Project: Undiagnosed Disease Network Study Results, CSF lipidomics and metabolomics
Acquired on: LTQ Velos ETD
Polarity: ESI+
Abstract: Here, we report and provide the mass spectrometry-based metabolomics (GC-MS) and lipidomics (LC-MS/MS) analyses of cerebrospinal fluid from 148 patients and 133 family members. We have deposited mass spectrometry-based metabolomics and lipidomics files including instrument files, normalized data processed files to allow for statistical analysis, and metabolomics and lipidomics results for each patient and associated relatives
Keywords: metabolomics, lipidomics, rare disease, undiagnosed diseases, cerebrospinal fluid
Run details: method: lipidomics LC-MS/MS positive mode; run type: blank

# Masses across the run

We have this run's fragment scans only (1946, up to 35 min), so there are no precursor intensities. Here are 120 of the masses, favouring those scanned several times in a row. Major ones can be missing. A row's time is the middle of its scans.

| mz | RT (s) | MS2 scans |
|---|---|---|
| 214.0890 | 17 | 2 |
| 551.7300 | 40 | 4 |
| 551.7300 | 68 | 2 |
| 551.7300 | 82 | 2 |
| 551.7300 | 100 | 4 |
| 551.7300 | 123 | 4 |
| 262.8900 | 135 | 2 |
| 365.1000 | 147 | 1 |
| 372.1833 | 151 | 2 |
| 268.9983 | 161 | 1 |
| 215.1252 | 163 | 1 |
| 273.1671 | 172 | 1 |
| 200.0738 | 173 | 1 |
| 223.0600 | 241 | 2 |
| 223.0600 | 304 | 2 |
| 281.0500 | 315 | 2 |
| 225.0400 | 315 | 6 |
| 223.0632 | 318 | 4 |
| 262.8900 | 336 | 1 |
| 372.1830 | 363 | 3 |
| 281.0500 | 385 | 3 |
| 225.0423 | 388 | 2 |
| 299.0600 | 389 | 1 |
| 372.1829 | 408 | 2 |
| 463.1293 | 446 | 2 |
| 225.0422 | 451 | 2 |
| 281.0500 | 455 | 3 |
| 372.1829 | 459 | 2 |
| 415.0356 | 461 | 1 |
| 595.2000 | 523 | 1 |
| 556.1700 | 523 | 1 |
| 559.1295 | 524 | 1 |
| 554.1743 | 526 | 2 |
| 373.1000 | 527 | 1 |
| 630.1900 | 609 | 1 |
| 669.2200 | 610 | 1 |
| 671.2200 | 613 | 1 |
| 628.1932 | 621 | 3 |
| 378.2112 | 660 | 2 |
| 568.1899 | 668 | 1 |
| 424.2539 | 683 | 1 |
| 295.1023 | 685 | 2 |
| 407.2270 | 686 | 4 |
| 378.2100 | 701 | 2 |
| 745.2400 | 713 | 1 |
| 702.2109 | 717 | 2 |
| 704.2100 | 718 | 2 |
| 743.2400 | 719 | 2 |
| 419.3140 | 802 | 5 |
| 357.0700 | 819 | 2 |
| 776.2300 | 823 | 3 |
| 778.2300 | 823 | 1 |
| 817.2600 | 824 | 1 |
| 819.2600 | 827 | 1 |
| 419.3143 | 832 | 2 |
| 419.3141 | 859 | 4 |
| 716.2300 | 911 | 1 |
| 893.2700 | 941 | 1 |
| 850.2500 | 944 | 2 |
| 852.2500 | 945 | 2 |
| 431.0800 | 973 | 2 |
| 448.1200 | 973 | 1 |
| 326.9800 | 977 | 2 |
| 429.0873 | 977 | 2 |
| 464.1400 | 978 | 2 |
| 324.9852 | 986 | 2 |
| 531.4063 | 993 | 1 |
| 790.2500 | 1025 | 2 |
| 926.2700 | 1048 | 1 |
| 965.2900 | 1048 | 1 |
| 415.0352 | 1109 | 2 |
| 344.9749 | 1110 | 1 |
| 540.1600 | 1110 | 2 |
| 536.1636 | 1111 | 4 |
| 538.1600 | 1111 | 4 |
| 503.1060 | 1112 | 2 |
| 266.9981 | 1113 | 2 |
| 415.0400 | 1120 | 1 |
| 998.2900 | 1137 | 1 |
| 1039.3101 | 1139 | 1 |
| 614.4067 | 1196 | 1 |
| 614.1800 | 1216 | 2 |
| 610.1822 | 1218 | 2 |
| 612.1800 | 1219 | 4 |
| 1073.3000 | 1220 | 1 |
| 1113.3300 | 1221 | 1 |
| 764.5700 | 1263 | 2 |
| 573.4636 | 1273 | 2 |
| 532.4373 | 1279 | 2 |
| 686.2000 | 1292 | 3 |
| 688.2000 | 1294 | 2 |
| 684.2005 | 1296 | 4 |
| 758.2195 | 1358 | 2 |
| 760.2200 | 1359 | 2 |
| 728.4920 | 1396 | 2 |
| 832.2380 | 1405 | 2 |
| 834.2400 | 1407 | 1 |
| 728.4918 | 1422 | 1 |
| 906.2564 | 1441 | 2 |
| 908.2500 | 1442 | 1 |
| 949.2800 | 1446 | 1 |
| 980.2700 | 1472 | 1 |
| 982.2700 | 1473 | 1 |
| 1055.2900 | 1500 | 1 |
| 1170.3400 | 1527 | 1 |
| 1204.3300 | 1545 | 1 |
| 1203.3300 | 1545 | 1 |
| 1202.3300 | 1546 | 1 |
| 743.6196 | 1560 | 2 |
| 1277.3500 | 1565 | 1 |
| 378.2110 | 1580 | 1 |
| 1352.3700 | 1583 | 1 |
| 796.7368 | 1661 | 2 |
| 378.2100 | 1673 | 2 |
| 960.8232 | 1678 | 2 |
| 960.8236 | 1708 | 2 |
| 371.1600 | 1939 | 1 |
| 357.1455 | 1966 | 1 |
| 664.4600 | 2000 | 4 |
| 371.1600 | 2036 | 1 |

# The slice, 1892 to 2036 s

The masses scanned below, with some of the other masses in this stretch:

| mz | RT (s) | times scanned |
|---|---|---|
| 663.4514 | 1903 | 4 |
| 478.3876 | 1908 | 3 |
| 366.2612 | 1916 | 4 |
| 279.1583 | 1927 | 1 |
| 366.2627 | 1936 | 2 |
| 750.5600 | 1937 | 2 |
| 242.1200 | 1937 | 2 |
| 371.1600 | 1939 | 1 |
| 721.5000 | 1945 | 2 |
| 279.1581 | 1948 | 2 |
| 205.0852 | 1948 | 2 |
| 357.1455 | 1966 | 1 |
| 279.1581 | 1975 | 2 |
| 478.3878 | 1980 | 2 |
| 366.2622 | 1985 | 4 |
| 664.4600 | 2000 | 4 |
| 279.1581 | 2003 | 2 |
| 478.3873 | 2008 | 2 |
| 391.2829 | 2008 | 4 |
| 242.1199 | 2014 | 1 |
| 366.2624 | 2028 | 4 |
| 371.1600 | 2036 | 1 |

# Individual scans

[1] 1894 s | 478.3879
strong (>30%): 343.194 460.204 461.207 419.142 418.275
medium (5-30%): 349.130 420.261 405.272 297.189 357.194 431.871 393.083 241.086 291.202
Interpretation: Ion formula probably C29H52NO4+. A better scan would help confirm this. Much of the strong signal is not assigned to this ion.

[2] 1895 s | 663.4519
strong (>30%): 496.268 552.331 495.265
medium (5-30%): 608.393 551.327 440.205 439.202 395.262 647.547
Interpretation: Ion formula C42H64O4P+; adduct and structure open.

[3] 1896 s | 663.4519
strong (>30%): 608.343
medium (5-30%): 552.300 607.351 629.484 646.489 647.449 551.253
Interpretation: Ion formula C42H64O4P+; adduct and structure open. A better scan would help confirm this. Much of the strong signal is not assigned to this ion.

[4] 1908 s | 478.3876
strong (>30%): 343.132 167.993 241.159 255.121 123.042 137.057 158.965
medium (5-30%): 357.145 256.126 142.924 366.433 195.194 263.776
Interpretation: Ion formula probably C29H52NO4+. A better scan would help confirm this.

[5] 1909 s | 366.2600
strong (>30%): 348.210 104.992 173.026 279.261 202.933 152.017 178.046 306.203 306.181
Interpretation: Ion formula probably C21H36NO4+. A better scan would help confirm this.

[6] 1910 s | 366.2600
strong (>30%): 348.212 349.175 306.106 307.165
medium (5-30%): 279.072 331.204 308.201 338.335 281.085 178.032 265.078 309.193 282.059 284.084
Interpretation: Ion formula probably C21H36NO4+. A better scan would help confirm this. Much of the strong signal is not assigned to this ion.

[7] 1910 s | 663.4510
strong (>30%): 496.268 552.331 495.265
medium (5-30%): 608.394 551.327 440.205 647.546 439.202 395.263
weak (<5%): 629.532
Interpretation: Ion formula C42H64O4P+; adduct and structure open.

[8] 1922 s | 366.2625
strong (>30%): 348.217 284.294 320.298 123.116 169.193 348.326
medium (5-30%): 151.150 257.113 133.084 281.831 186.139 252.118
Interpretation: Ion formula probably C21H36NO4+. A better scan would help confirm this.

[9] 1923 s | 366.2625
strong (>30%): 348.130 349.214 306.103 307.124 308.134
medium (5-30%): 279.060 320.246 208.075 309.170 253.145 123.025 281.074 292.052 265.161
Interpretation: Ion formula probably C21H36NO4+. A better scan would help confirm this. Much of the strong signal is not assigned to this ion.

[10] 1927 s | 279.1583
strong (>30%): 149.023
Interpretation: Likely formula C16H22O4 ([M+H]+, ion C16H23O4+).
Assigned peaks:
149.023 = C8H5O3+

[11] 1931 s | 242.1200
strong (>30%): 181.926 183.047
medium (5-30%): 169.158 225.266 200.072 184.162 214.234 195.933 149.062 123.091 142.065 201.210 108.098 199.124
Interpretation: Precursor loses C3H6 to 200.072, C3H9N to 183.047. No formula scored well. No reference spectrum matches.

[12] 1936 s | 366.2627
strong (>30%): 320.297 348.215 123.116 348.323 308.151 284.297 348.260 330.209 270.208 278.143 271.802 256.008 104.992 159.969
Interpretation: Ion formula probably C21H36NO4+. A better scan would help confirm this.

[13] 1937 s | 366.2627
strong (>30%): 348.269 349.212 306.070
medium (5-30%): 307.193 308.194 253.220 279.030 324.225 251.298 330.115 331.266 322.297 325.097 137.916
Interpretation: Ion formula probably C21H36NO4+. A better scan would help confirm this. Much of the strong signal is not assigned to this ion.

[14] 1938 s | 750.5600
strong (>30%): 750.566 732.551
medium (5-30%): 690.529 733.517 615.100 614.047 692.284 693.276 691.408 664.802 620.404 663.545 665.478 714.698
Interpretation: Precursor loses H2O to 732.551. Formula candidates: C49H72N3O3+, score 0.12. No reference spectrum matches.

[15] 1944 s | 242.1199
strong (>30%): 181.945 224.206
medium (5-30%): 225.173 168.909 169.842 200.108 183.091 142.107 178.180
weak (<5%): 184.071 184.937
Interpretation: Precursor loses C2H2O to 200.108. Small ions: 142.107 C5H12N5+. No formula scored well. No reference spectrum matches.

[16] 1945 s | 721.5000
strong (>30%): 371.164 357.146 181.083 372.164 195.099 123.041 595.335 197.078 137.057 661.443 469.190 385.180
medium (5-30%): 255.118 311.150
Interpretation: Formula candidates: C40H69N2O9+, score 0.21. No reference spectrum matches.

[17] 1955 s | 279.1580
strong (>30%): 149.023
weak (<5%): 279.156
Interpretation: Likely formula C16H22O4 ([M+H]+, ion C16H23O4+). Class: Benzene and substituted derivatives. A better scan would help confirm this.
Assigned peaks:
149.023 = C8H5O3+
Chance of each structure for C16H22O4 [M+H]+:
Dibutyl phthalate, CCCCOC(=O)c1ccccc1C(=O)OCCCC (27%)
Diisobutyl phthalate, CC(C)COC(=O)c1ccccc1C(=O)OCC(C)C (5%)
Octyl hydrogen phthalate, CCCCCCCCOC(=O)c1ccccc1C(=O)O (4%)
none of these (64%)

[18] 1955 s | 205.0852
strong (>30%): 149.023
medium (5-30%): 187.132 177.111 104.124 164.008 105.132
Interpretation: Precursor loses C4H8 to 149.023. Formula candidates: C12H13O3+, score 0.24. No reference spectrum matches.

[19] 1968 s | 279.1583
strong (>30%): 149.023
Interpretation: Likely formula C16H22O4 ([M+H]+, ion C16H23O4+). Class: Benzene and substituted derivatives.
Assigned peaks:
149.023 = C8H5O3+

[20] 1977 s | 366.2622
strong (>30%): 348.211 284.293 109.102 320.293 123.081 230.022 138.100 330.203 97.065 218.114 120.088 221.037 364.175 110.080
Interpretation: Ion formula probably C21H36NO4+. A better scan would help confirm this.

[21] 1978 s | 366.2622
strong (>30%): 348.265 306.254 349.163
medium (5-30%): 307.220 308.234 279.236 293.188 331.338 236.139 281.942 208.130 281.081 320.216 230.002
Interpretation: Ion formula probably C21H36NO4+. A better scan would help confirm this. Much of the strong signal is not assigned to this ion.

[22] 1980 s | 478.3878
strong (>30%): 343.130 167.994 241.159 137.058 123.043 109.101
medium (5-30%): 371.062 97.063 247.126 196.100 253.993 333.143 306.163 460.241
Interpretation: Ion formula probably C29H52NO4+. A better scan would help confirm this.

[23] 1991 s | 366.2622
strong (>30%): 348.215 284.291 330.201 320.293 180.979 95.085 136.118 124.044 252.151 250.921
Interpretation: Ion formula probably C21H36NO4+. A better scan would help confirm this.

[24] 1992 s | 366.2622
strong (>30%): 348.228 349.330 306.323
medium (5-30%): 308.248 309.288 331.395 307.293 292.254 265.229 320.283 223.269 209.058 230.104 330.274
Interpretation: Ion formula probably C21H36NO4+. A better scan would help confirm this. Much of the strong signal is not assigned to this ion.

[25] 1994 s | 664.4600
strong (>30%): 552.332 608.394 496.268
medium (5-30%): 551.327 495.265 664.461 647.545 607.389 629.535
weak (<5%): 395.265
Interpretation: Tentatively Tris(2,4-di-tert-butylphenyl)phosphate, CC(C)(C)c1ccc(OP(=O)(Oc2ccc(C(C)(C)C)cc2C(C)(C)C)Oc2ccc(C(C)(C)C)cc2C(C)(C)C)c(C(C)(C)C)c1 or a related isomer (C42H63O4P, [M+H]+). The selected precursor is its M+1 isotope peak.

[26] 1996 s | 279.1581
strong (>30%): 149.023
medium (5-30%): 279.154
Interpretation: Likely formula C16H22O4 ([M+H]+, ion C16H23O4+). Class: Benzene and substituted derivatives.
Assigned peaks:
149.023 = C8H5O3+
Chance of each structure for C16H22O4 [M+H]+:
Dibutyl phthalate, CCCCOC(=O)c1ccccc1C(=O)OCCCC (22%)
Octyl hydrogen phthalate, CCCCCCCCOC(=O)c1ccccc1C(=O)O (5%)
Diisobutyl phthalate, CC(C)COC(=O)c1ccccc1C(=O)OCC(C)C (4%)
none of these (69%)

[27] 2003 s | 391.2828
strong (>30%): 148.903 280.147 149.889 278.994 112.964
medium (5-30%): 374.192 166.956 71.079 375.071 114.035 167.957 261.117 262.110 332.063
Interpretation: Ion formula probably C24H39O4+. A better scan would help confirm this. Much of the strong signal is not assigned to this ion.

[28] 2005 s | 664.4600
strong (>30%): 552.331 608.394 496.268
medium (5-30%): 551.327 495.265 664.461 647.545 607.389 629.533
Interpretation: Ion formula probably C42H64O4P+. The selected precursor is its M+1 isotope peak.

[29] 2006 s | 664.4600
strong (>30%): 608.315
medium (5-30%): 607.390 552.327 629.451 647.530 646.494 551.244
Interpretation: Ion formula probably C42H64O4P+. The selected precursor is its M+1 isotope peak.

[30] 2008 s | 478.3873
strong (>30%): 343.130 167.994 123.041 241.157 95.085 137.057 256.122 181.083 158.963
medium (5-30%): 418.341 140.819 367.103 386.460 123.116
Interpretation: Ion formula probably C29H52NO4+. A better scan would help confirm this.

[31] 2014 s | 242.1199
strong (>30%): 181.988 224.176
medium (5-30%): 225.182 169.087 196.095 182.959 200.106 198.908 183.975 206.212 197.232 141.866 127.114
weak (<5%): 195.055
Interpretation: Ion formula probably C12H20NO2S+. A better scan would help confirm this. Much of the strong signal is not assigned to this ion.

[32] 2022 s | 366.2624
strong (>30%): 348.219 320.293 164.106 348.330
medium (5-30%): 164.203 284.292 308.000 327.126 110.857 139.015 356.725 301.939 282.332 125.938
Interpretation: Ion formula probably C21H36NO4+. A better scan would help confirm this.

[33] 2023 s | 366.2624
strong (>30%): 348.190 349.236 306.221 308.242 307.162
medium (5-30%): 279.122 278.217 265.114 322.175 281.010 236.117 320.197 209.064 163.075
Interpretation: Ion formula probably C21H36NO4+. A better scan would help confirm this. Much of the strong signal is not assigned to this ion.

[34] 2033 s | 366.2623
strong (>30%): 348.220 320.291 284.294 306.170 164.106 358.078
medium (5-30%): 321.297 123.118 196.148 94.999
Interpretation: Ion formula probably C21H36NO4+. A better scan would help confirm this.

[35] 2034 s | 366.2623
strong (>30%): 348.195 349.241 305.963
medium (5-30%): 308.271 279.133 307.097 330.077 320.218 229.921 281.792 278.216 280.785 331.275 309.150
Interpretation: Ion formula probably C21H36NO4+. A better scan would help confirm this. Much of the strong signal is not assigned to this ion.

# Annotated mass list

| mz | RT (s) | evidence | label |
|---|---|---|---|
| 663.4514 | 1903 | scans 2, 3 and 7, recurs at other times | probably C42H64O4P+ (perhaps background, or a peak's tail) |
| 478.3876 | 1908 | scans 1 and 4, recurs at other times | tentatively C29H52NO4+ (the spectrum may be mixed) (perhaps background, or a peak's tail) |
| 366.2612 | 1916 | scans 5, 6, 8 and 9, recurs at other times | tentatively C21H36NO4+ (perhaps background, or a peak's tail) |
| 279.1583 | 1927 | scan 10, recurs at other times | probably C16H22O4 [M+H]+ (perhaps background, or a peak's tail) |
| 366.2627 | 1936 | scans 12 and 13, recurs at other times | tentatively C21H36NO4+ (perhaps background, or a peak's tail) |
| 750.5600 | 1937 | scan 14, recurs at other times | unlabelled (perhaps background, or a peak's tail) |
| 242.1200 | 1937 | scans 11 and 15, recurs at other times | unlabelled (perhaps background, or a peak's tail) |
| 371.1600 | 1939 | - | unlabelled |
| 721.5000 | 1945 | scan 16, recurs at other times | unlabelled (perhaps background, or a peak's tail) |
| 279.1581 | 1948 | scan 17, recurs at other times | probably C16H22O4 [M+H]+ (perhaps background, or a peak's tail) |
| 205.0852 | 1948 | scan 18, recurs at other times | unlabelled (perhaps background, or a peak's tail) |
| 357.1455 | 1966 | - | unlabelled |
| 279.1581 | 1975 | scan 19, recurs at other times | probably C16H22O4 [M+H]+ (perhaps background, or a peak's tail) |
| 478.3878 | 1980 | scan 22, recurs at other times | tentatively C29H52NO4+ (perhaps background, or a peak's tail) |
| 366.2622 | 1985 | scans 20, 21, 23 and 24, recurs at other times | tentatively C21H36NO4+ (perhaps background, or a peak's tail) |
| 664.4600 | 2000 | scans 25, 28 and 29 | perhaps an isotope peak of C42H64O4P+ |
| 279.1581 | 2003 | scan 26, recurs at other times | probably C16H22O4 [M+H]+ (perhaps background, or a peak's tail) |
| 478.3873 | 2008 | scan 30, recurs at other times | tentatively C29H52NO4+ (perhaps background, or a peak's tail) |
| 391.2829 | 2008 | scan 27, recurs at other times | tentatively C24H39O4+ (the spectrum may be mixed) (perhaps background, or a peak's tail) |
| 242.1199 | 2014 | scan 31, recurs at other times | tentatively C12H20NO2S+ (the spectrum may be mixed) (perhaps background, or a peak's tail) |
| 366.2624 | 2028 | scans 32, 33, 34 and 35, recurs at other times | tentatively C21H36NO4+ (perhaps background, or a peak's tail) |
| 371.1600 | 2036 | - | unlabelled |